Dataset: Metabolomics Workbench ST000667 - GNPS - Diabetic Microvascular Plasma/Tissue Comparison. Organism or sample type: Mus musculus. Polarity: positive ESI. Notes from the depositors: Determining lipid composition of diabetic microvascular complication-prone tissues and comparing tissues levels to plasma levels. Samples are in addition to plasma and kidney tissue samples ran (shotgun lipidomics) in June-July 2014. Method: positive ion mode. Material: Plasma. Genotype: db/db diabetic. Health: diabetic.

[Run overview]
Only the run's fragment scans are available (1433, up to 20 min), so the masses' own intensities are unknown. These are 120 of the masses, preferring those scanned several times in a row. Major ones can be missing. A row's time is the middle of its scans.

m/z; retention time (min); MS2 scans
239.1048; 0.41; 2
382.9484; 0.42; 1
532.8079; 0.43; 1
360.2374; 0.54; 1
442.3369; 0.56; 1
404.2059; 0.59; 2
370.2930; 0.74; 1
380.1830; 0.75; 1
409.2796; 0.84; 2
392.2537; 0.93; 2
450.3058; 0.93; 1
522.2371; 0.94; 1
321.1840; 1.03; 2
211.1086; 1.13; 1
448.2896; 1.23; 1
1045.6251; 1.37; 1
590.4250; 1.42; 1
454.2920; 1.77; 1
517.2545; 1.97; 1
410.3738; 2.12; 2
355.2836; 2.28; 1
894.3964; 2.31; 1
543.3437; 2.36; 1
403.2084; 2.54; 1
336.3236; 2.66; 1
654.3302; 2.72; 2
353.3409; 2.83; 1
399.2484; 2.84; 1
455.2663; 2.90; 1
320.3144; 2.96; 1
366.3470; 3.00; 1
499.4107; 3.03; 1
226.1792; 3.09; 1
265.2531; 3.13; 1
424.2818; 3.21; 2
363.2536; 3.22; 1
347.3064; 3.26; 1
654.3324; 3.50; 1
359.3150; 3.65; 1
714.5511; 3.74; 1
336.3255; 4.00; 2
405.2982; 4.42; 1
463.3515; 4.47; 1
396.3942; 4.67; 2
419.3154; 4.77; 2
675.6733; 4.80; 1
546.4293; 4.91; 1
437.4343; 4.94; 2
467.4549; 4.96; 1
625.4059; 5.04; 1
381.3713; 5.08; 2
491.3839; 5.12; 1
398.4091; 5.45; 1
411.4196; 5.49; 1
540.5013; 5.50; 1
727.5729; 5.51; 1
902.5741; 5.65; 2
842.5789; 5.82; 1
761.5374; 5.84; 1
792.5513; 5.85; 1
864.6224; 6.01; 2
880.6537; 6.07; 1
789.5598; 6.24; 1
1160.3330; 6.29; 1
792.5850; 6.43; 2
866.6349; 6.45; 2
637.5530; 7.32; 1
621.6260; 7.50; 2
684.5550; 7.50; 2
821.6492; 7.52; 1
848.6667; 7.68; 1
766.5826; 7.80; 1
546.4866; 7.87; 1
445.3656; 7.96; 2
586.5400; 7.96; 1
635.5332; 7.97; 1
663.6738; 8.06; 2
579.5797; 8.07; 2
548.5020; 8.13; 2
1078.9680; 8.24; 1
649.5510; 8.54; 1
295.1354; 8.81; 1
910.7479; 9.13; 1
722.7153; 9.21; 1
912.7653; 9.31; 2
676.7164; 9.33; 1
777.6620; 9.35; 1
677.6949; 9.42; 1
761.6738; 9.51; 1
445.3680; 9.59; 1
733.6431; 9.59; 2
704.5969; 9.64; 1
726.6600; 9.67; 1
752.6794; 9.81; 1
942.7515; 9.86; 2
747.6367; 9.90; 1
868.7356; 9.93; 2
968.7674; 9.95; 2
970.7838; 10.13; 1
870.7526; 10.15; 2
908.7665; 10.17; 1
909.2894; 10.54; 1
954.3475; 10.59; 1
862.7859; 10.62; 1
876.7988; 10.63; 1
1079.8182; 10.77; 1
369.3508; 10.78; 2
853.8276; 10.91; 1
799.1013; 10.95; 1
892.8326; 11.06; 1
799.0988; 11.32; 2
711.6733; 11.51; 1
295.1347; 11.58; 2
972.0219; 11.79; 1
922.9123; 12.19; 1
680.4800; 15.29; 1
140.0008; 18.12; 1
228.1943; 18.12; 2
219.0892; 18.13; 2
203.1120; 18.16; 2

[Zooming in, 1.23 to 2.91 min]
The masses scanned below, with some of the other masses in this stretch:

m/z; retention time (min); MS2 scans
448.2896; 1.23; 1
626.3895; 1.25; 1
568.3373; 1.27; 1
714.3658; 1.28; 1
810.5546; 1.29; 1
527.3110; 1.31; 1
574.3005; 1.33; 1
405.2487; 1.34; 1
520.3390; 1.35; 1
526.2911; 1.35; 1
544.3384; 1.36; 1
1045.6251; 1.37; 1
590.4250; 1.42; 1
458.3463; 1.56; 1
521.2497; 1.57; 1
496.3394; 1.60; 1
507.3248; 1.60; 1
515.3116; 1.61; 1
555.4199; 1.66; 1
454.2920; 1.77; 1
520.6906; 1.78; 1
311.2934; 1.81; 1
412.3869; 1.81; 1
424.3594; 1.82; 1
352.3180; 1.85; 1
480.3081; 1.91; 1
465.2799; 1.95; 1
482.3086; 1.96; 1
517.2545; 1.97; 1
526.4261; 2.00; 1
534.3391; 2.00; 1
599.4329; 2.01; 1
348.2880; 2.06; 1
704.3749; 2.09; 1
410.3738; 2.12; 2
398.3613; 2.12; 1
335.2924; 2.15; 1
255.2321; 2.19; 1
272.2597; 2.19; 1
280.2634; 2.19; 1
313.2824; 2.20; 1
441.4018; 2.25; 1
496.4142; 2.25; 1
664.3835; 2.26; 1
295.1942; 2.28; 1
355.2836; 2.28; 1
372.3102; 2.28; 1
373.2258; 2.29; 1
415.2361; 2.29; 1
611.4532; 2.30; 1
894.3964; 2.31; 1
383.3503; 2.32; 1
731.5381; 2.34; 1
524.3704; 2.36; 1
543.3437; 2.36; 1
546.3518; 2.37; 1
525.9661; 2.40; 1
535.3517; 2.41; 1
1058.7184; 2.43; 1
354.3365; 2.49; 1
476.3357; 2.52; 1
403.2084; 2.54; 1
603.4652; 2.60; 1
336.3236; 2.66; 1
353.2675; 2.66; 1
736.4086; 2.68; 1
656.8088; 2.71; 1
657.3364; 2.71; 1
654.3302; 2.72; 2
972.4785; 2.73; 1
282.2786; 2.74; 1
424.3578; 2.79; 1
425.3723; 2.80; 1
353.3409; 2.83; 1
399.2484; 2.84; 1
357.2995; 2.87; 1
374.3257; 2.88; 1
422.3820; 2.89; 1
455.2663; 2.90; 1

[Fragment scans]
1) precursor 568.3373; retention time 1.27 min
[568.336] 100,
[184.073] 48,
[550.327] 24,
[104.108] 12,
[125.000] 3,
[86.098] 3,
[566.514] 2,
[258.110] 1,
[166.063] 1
[M+H]+ of LPC 22:6, C30H50NO7P (rule-based lipid annotation).
Fragment ions: 568.336 = C30H51NO7P+ (precursor) | 550.327 = C30H49NO6P+ (loss of H2O) | 184.073 = C5H15NO4P+ | 125.000 = C2H6O4P+

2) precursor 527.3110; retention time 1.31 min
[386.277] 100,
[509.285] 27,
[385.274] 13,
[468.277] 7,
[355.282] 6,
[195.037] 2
Composition C28H48O7P+; not identified further. Another ion of the same compound would help confirm this.

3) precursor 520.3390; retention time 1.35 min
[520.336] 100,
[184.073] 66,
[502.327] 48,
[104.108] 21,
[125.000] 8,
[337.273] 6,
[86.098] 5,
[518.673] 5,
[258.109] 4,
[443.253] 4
[M+H]+ of LPC 18:2, C26H50NO7P (rule-based lipid annotation).
Fragment ions: 520.336 = C26H51NO7P+ (precursor) | 502.327 = C26H49NO6P+ (loss of H2O) | 443.253 = C23H40O6P+ | 337.273 = C21H37O3+ (loss of C5H14NO4P) | 258.109 = C8H21NO6P+ | 184.073 = C5H15NO4P+ | 125.000 = C2H6O4P+

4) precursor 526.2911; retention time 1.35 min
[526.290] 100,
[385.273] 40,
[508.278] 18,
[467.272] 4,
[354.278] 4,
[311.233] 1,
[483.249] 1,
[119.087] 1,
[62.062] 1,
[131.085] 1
[M+H]+ of LPE 22:6, C27H44NO7P (rule-based lipid annotation). The chain is known only by its carbons and double bonds.
Fragment ions: 526.290 = C27H45NO7P+ (precursor) | 385.273 = C25H37O3+ (loss of C2H8NO4P)

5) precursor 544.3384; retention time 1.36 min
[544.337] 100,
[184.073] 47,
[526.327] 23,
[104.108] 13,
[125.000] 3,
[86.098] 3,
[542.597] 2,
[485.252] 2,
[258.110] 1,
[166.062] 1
Level 3: LPC 20:4 | C28H50NO7P | [M+H]+. Double-bond position and branching are not determined.
Fragment ions: 544.337 = C28H51NO7P+ (precursor) | 526.327 = C28H49NO6P+ (loss of H2O) | 184.073 = C5H15NO4P+ | 125.000 = C2H6O4P+

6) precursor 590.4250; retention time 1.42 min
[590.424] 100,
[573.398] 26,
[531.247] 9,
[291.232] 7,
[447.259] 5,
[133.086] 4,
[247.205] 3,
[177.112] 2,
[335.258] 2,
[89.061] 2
Ion C31H60NO9+, likely [M+NH4]+ of C31H56O9; structure open. Likely class: Phenol ethers.
Fragment ions: 590.424 = C31H60NO9+ (precursor) | 573.398 = C31H57O9+ (loss of NH3) | 447.259 = C22H39O9+ (loss of C9H21N) | 291.232 = C19H31O2+ | 247.205 = C17H27O+
Candidates for C31H56O9 [M+NH4]+, with the chance of each: CCCCCCCCCc1ccc(OCCOCCOCCOCCOCCOCCOCCOCCO)cc1 (0.43) | CCCCCCC(C)(C)c1ccc(OCCOCCOCCOCCOCCOCCOCCOCCO)cc1 (0.11) | CCCCC(CCCC)c1ccc(OCCOCCOCCOCCOCCOCCOCCOCCO)cc1 (0.04) | CCC(C)CCC(CC)c1ccc(OCCOCCOCCOCCOCCOCCOCCOCCO)cc1 (0.04) | none of these (0.38)

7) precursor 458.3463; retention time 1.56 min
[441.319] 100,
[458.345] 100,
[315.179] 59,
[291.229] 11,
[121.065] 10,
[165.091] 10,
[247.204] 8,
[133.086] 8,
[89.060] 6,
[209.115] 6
Ion C25H48NO6+, likely [M+NH4]+ of C25H44O6; structure open. Likely class: Benzene and substituted derivatives.
Fragment ions: 458.345 = C25H48NO6+ (precursor) | 441.319 = C25H45O6+ (loss of NH3) | 315.179 = C16H27O6+ (loss of C9H21N) | 165.091 = C10H13O2+ | 121.065 = C8H9O+
Candidates for C25H44O6 [M+NH4]+, with the chance of each: CCCCCCC(C)(C)c1ccc(OCCOCCOCCOCCOCCO)cc1 (0.50) | CCCCCCCCCc1ccc(OCCOCCOCCOCCOCCO)cc1 (0.06) | CCC(C)CCC(CC)c1ccc(OCCOCCOCCOCCOCCO)cc1 (0.04) | CCCCCC(C)(CC)c1ccc(OCCOCCOCCOCCOCCO)cc1 (0.04) | none of these (0.36)

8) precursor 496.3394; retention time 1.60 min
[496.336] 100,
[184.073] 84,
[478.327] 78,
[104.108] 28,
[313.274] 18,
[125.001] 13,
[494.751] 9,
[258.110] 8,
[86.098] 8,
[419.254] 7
LPC 16:0, C24H50NO7P, [M+H]+; lysophosphatidylcholine by its class-specific fragments. Branching and the place of the chain on the backbone are not determined.
Fragment ions: 496.336 = C24H51NO7P+ (precursor) | 478.327 = C24H49NO6P+ (loss of H2O) | 419.254 = C21H40O6P+ | 313.274 = C19H37O3+ (loss of C5H14NO4P) | 258.110 = C8H21NO6P+ | 184.073 = C5H15NO4P+ | 125.001 = C2H6O4P+

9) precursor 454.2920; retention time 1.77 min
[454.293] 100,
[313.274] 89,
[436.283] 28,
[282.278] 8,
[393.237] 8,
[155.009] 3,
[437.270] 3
Lipid: LPE 16:0 (C21H44NO7P, [M+H]+).
Fragment ions: 454.293 = C21H45NO7P+ (precursor) | 436.283 = C21H43NO6P+ (loss of H2O) | 313.274 = C19H37O3+ (loss of C2H8NO4P) | 282.278 = C18H36NO+ (loss of C3H9O6P)

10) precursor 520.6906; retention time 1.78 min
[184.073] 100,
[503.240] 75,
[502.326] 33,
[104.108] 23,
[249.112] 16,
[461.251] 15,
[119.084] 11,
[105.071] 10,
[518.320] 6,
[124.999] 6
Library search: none. No confident formula. Low-mass fragments fit 105.071 C8H9+, 104.108 C5H14NO+.

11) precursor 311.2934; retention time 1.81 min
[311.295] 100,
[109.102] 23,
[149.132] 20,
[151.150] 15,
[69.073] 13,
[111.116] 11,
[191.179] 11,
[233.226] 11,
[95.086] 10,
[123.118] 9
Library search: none. No confident formula. Low-mass fragments fit 123.118 C9H15+, 111.116 C8H15+, 109.102 C8H13+, 95.086 C7H11+.

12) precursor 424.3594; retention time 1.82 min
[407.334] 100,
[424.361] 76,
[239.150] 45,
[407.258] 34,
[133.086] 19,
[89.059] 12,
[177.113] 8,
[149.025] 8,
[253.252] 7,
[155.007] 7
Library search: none. No confident formula. Neutral losses: NH3 to 407.334. Low-mass fragments fit 133.086 C6H13O3+, 89.059 C4H9O2+.

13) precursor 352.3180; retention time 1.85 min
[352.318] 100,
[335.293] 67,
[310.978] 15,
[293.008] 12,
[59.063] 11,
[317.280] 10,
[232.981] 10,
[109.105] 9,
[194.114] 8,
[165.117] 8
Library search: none. Candidate ion formulas, none certain: C22H42NO2+, score 0.10. Neutral losses: NH3 to 335.293.

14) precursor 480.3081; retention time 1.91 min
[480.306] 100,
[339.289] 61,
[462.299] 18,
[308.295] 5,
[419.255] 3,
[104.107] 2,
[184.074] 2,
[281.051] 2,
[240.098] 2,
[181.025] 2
Lipid: LPE 18:1 (C23H46NO7P, [M+H]+). Double-bond position and branching are not determined.
Fragment ions: 480.306 = C23H47NO7P+ (precursor) | 462.299 = C23H45NO6P+ (loss of H2O) | 419.255 = C21H40O6P+ (loss of C2H7NO) | 339.289 = C21H39O3+ (loss of C2H8NO4P) | 308.295 = C20H38NO+ (loss of C3H9O6P)

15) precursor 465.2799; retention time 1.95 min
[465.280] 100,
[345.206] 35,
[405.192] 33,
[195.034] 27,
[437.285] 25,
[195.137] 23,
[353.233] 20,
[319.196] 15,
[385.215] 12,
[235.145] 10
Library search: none. No confident formula. Neutral losses: CO to 437.285.

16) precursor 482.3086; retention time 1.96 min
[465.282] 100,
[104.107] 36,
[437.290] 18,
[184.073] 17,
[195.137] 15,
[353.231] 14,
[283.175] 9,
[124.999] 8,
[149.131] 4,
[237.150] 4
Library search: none. Candidate ion formulas, none certain: C24H45NNaO7+, score 0.17. Neutral losses: NH3 to 465.282, CH3NO to 437.290. Low-mass fragments fit 104.107 C5H14NO+.

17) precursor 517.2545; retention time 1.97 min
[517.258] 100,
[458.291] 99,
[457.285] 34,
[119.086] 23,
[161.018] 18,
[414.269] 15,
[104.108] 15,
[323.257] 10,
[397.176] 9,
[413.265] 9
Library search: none. No confident formula. Low-mass fragments fit 119.086 C9H11+, 104.108 C5H14NO+.

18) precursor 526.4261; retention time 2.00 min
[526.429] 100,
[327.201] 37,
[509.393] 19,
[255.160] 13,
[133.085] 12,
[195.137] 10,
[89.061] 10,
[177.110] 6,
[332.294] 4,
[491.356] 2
Ion C27H60NO8+, likely [M+NH4]+ of C27H56O8; structure open.
Fragment ions: 526.429 = C27H60NO8+ (precursor) | 327.201 = C14H31O8+ (loss of C13H29N) | 255.160 = C14H23O4+ | 195.137 = C12H19O2+
Candidates for C27H56O8 [M+NH4]+, with the chance of each: CCCCCCCCCCCCCOCCOCCOCCOCCOCCOCCOCCO (0.12) | CCCCCCCCCCCC(C)OCCOCCOCCOCCOCCOCCOCCO (in silico) (0.05) | none of these (0.83)

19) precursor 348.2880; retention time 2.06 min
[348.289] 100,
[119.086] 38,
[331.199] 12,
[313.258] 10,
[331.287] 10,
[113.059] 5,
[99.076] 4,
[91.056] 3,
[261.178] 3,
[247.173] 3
Best ion formula, uncertain: C22H38NO2+.
Fragment ions: 348.289 = C22H38NO2+ (precursor) | 331.287 = C22H37NO+• | 119.086 = C9H11+ | 113.059 = C6H9O2+

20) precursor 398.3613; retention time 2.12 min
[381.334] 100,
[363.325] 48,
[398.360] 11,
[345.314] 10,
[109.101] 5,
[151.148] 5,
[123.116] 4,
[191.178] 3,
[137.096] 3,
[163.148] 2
Ion C24H48NO3+; neutral C24H47NO3, RDBE 2; structure open.
Fragment ions: 398.360 = C24H48NO3+ (precursor) | 381.334 = C24H45O3+ (loss of NH3) | 363.325 = C24H43O2+ (loss of H2O + NH3) | 345.314 = C24H41O+ (loss of 2 H2O + NH3) | 151.148 = C11H19+ | 123.116 = C9H15+ | 109.101 = C8H13+

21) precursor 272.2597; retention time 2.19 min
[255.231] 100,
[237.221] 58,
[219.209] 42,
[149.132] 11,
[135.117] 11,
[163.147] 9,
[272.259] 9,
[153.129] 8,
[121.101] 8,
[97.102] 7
Composition C16H34NO2+; not identified further.
Fragment ions: 272.259 = C16H34NO2+ (precursor) | 255.231 = C16H31O2+ (loss of NH3) | 237.221 = C16H29O+ (loss of H2O + NH3) | 219.209 = C16H27+ (loss of 2 H2O + NH3) | 149.132 = C11H17+ | 135.117 = C10H15+ | 121.101 = C9H13+

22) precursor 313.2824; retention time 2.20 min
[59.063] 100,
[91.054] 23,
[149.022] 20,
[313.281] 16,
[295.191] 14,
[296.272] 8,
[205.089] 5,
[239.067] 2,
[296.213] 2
Best ion formula, uncertain: C18H37N2O2+. Another ion of the same compound would help confirm this. Much of the strong signal is not assigned to this ion.

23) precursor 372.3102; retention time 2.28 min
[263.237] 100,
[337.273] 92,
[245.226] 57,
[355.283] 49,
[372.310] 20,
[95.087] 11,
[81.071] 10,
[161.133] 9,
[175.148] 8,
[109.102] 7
Composition C21H42NO4+; not identified further. Likely class: Fatty Acyls.
Fragment ions: 372.310 = C21H42NO4+ (precursor) | 355.283 = C21H39O4+ (loss of NH3) | 337.273 = C21H37O3+ (loss of H2O + NH3) | 263.237 = C18H31O+ | 245.226 = C18H29+ | 175.148 = C13H19+ | 161.133 = C12H17+ | 109.102 = C8H13+

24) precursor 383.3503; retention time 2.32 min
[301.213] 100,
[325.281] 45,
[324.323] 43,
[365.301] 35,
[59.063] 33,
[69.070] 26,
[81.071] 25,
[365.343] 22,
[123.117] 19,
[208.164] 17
Best ion formula, uncertain: C24H47O3+.

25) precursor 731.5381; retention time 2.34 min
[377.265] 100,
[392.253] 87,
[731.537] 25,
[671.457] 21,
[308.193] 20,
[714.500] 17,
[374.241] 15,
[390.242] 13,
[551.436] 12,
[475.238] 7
Probably MG 18:2, C21H38O4, as [2M+Na]+. Another ion of the same compound would help confirm this.
Fragment ions: 731.537 = C42H76NaO8+ (precursor) | 390.242 = C23H34O5+• | 377.265 = C21H38NaO4+ | 374.241 = C21H35NaO4+•

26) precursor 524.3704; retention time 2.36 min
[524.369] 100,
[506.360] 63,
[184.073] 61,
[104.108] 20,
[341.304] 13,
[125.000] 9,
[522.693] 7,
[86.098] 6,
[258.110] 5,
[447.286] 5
Fragments are those of a lysophosphatidylcholine. Mass fits LPC 18:0, C26H54NO7P, as [M+H]+.
Fragment ions: 524.369 = C26H55NO7P+ (precursor) | 506.360 = C26H53NO6P+ (loss of H2O) | 447.286 = C23H44O6P+ | 341.304 = C21H41O3+ (loss of C5H14NO4P) | 258.110 = C8H21NO6P+ | 184.073 = C5H15NO4P+ | 125.000 = C2H6O4P+

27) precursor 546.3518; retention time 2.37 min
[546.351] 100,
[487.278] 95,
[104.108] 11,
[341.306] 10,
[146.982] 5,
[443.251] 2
Appears at about the same time as scan 26, and together they fit one molecule, C26H54NO7P, as [M+H]+ there and [M+Na]+ here. LPC 18:0, C26H54NO7P, [M+Na]+ (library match). The spectrum gives chain length, not branching or attachment site. Belongs to lysophosphatidylcholine.
Fragment ions: 546.351 = C26H54NNaO7P+ (precursor) | 487.278 = C23H45NaO7P+ (loss of C3H9N) | 443.251 = C21H41NaO6P+ (loss of C5H13NO) | 341.306 = C21H41O3+ | 146.982 = C2H5NaO4P+ | 104.108 = C5H14NO+

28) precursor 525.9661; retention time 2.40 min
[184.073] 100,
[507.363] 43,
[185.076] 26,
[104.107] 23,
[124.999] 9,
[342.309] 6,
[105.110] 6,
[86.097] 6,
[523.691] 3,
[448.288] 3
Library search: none. No confident formula. Low-mass fragments fit 104.107 C5H14NO+, 86.097 C5H12N+.

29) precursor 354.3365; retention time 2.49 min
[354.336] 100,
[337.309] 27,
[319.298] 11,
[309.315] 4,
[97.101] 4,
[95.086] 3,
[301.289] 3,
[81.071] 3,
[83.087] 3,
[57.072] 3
Composition C22H44NO2+; not identified further.
Fragment ions: 354.336 = C22H44NO2+ (precursor) | 337.309 = C22H41O2+ (loss of NH3) | 319.298 = C22H39O+ (loss of H2O + NH3) | 309.315 = C21H41O+ (loss of CH3NO) | 301.289 = C22H37+ (loss of 2 H2O + NH3) | 97.101 = C7H13+ | 95.086 = C7H11+

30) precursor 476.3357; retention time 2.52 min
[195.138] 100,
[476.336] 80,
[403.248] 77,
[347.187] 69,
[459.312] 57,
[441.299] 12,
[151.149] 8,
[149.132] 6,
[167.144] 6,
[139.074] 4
Composition C28H46NO5+; not identified further.
Fragment ions: 476.336 = C28H46NO5+ (precursor) | 459.312 = C28H43O5+ (loss of NH3) | 441.299 = C28H41O4+ (loss of H2O + NH3) | 403.248 = C24H35O5+ (loss of C4H11N) | 347.187 = C20H27O5+ (loss of C8H19N) | 195.138 = C12H19O2+ | 167.144 = C11H19O+ | 151.149 = C11H19+ | 149.132 = C11H17+ | 139.074 = C8H11O2+

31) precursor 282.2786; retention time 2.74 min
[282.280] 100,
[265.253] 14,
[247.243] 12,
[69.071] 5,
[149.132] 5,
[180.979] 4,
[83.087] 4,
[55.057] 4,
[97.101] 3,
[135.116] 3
Ion C18H36NO+, likely [M+H]+ of C18H35NO; structure open. Likely class: Fatty Acyls.
Fragment ions: 282.280 = C18H36NO+ (precursor) | 265.253 = C18H33O+ (loss of NH3) | 247.243 = C18H31+ (loss of H2O + NH3) | 149.132 = C11H17+ | 135.116 = C10H15+ | 97.101 = C7H13+ (loss of C11H23NO)

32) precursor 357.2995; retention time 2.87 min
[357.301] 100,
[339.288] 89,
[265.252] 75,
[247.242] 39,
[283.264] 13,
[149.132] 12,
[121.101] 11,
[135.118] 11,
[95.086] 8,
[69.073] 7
Lipid MG 18:1 (C21H40O4, [M+H]+), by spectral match. The chain is known only by its carbons and double bonds. Compound class: monoacylglycerol.
Fragment ions: 357.301 = C21H41O4+ (precursor) | 339.288 = C21H39O3+ (loss of H2O) | 283.264 = C18H35O2+ (loss of C3H6O2) | 265.252 = C18H33O+ (loss of C3H8O3) | 247.242 = C18H31+ | 149.132 = C11H17+ | 121.101 = C9H13+ | 95.086 = C7H11+

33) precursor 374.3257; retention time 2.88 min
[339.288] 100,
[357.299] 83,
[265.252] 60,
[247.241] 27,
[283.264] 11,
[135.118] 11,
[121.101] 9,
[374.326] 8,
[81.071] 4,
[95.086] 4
Appears at about the same time as scan 32, and together they fit one molecule, C21H40O4, as [M+H]+ there and [M+NH4]+ here. [M+NH4]+ of MG 18:1, C21H40O4.
Fragment ions: 374.326 = C21H44NO4+ (precursor) | 357.299 = C21H41O4+ (loss of NH3) | 339.288 = C21H39O3+ (loss of H2O + NH3) | 283.264 = C18H35O2+ (loss of C3H9NO2) | 265.252 = C18H33O+ | 247.241 = C18H31+ | 135.118 = C10H15+ | 121.101 = C9H13+ | 95.086 = C7H11+

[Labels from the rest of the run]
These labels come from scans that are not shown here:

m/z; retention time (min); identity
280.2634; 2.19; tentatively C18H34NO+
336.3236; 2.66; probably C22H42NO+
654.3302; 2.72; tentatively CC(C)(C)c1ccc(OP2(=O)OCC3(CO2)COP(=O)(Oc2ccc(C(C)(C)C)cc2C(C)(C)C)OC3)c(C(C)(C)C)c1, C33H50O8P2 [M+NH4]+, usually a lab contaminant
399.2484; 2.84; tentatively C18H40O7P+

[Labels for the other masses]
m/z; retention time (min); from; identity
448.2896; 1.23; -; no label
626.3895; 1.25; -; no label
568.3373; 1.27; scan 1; LPC 22:6, C30H50NO7P [M+H]+
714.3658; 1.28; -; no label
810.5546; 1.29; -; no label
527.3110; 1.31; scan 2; probably C28H48O7P+
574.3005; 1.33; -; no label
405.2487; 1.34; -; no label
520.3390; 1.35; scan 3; LPC 18:2, C26H50NO7P [M+H]+
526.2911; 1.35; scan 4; LPE 22:6, C27H44NO7P [M+H]+
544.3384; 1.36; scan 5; LPC 20:4, C28H50NO7P [M+H]+
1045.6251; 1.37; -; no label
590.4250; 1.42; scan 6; probably C31H56O9 [M+NH4]+
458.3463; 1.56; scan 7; probably C25H44O6 [M+NH4]+
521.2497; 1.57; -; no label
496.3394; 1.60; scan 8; LPC 16:0, C24H50NO7P [M+H]+
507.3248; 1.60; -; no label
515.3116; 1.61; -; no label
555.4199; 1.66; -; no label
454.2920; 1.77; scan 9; LPE 16:0, C21H44NO7P [M+H]+
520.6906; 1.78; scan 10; no label
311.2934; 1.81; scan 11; no label
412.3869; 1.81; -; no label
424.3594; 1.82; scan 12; no label
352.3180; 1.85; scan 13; no label
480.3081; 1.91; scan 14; LPE 18:1, C23H46NO7P [M+H]+
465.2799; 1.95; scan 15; no label
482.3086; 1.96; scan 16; no label
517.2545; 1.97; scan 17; no label
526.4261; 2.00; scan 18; probably C27H56O8 [M+NH4]+
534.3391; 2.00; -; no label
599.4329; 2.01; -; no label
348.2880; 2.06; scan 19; tentatively C22H38NO2+
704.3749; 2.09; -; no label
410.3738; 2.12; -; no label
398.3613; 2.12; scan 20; C24H48NO3+
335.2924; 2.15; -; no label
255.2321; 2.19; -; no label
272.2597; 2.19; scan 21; C16H34NO2+
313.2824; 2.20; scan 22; tentatively C18H37N2O2+ (the spectrum may be mixed)
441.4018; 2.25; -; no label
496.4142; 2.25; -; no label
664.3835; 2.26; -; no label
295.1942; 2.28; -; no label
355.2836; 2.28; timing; probably [M+H]+ of the molecule that gives 731.5381 (likely MG 18:2)
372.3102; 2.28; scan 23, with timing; probably [M+NH4]+ of the molecule that gives 731.5381 (likely MG 18:2)
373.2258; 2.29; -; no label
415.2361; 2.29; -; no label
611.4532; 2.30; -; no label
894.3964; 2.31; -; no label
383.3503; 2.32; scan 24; tentatively C24H47O3+
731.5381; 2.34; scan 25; likely MG 18:2, C21H38O4 [2M+Na]+
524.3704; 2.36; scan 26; LPC 18:0, C26H54NO7P [M+H]+
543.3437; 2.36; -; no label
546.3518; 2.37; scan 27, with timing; probably [M+Na]+ of the molecule that gives 524.3704 (LPC 18:0)
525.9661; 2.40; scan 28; no label
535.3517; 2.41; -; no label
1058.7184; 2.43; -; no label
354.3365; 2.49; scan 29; C22H44NO2+
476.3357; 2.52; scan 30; C28H46NO5+
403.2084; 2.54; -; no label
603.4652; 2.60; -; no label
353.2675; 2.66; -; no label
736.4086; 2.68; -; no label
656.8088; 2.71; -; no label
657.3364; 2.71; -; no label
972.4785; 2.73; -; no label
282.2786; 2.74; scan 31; probably C18H35NO [M+H]+
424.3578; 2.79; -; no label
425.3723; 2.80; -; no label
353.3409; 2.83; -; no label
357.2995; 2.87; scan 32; putatively MG 18:1, C21H40O4 [M+H]+
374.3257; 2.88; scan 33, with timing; probably [M+NH4]+ of the molecule that gives 357.2995 (putatively MG 18:1)
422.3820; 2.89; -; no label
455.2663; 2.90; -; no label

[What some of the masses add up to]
- At 2.34 min, 3 masses probably come from one molecule, likely MG 18:2 (C21H38O4): 731.5381 [2M+Na]+, 355.2836 [M+H]+ and 372.3102 [M+NH4]+.
- At 2.36 min, 2 masses probably come from one molecule, LPC 18:0 (C26H54NO7P): 524.3704 [M+H]+ and 546.3518 [M+Na]+.
- At 2.87 min, 2 masses probably come from one molecule, putatively MG 18:1 (C21H40O4): 357.2995 [M+H]+ and 374.3257 [M+NH4]+.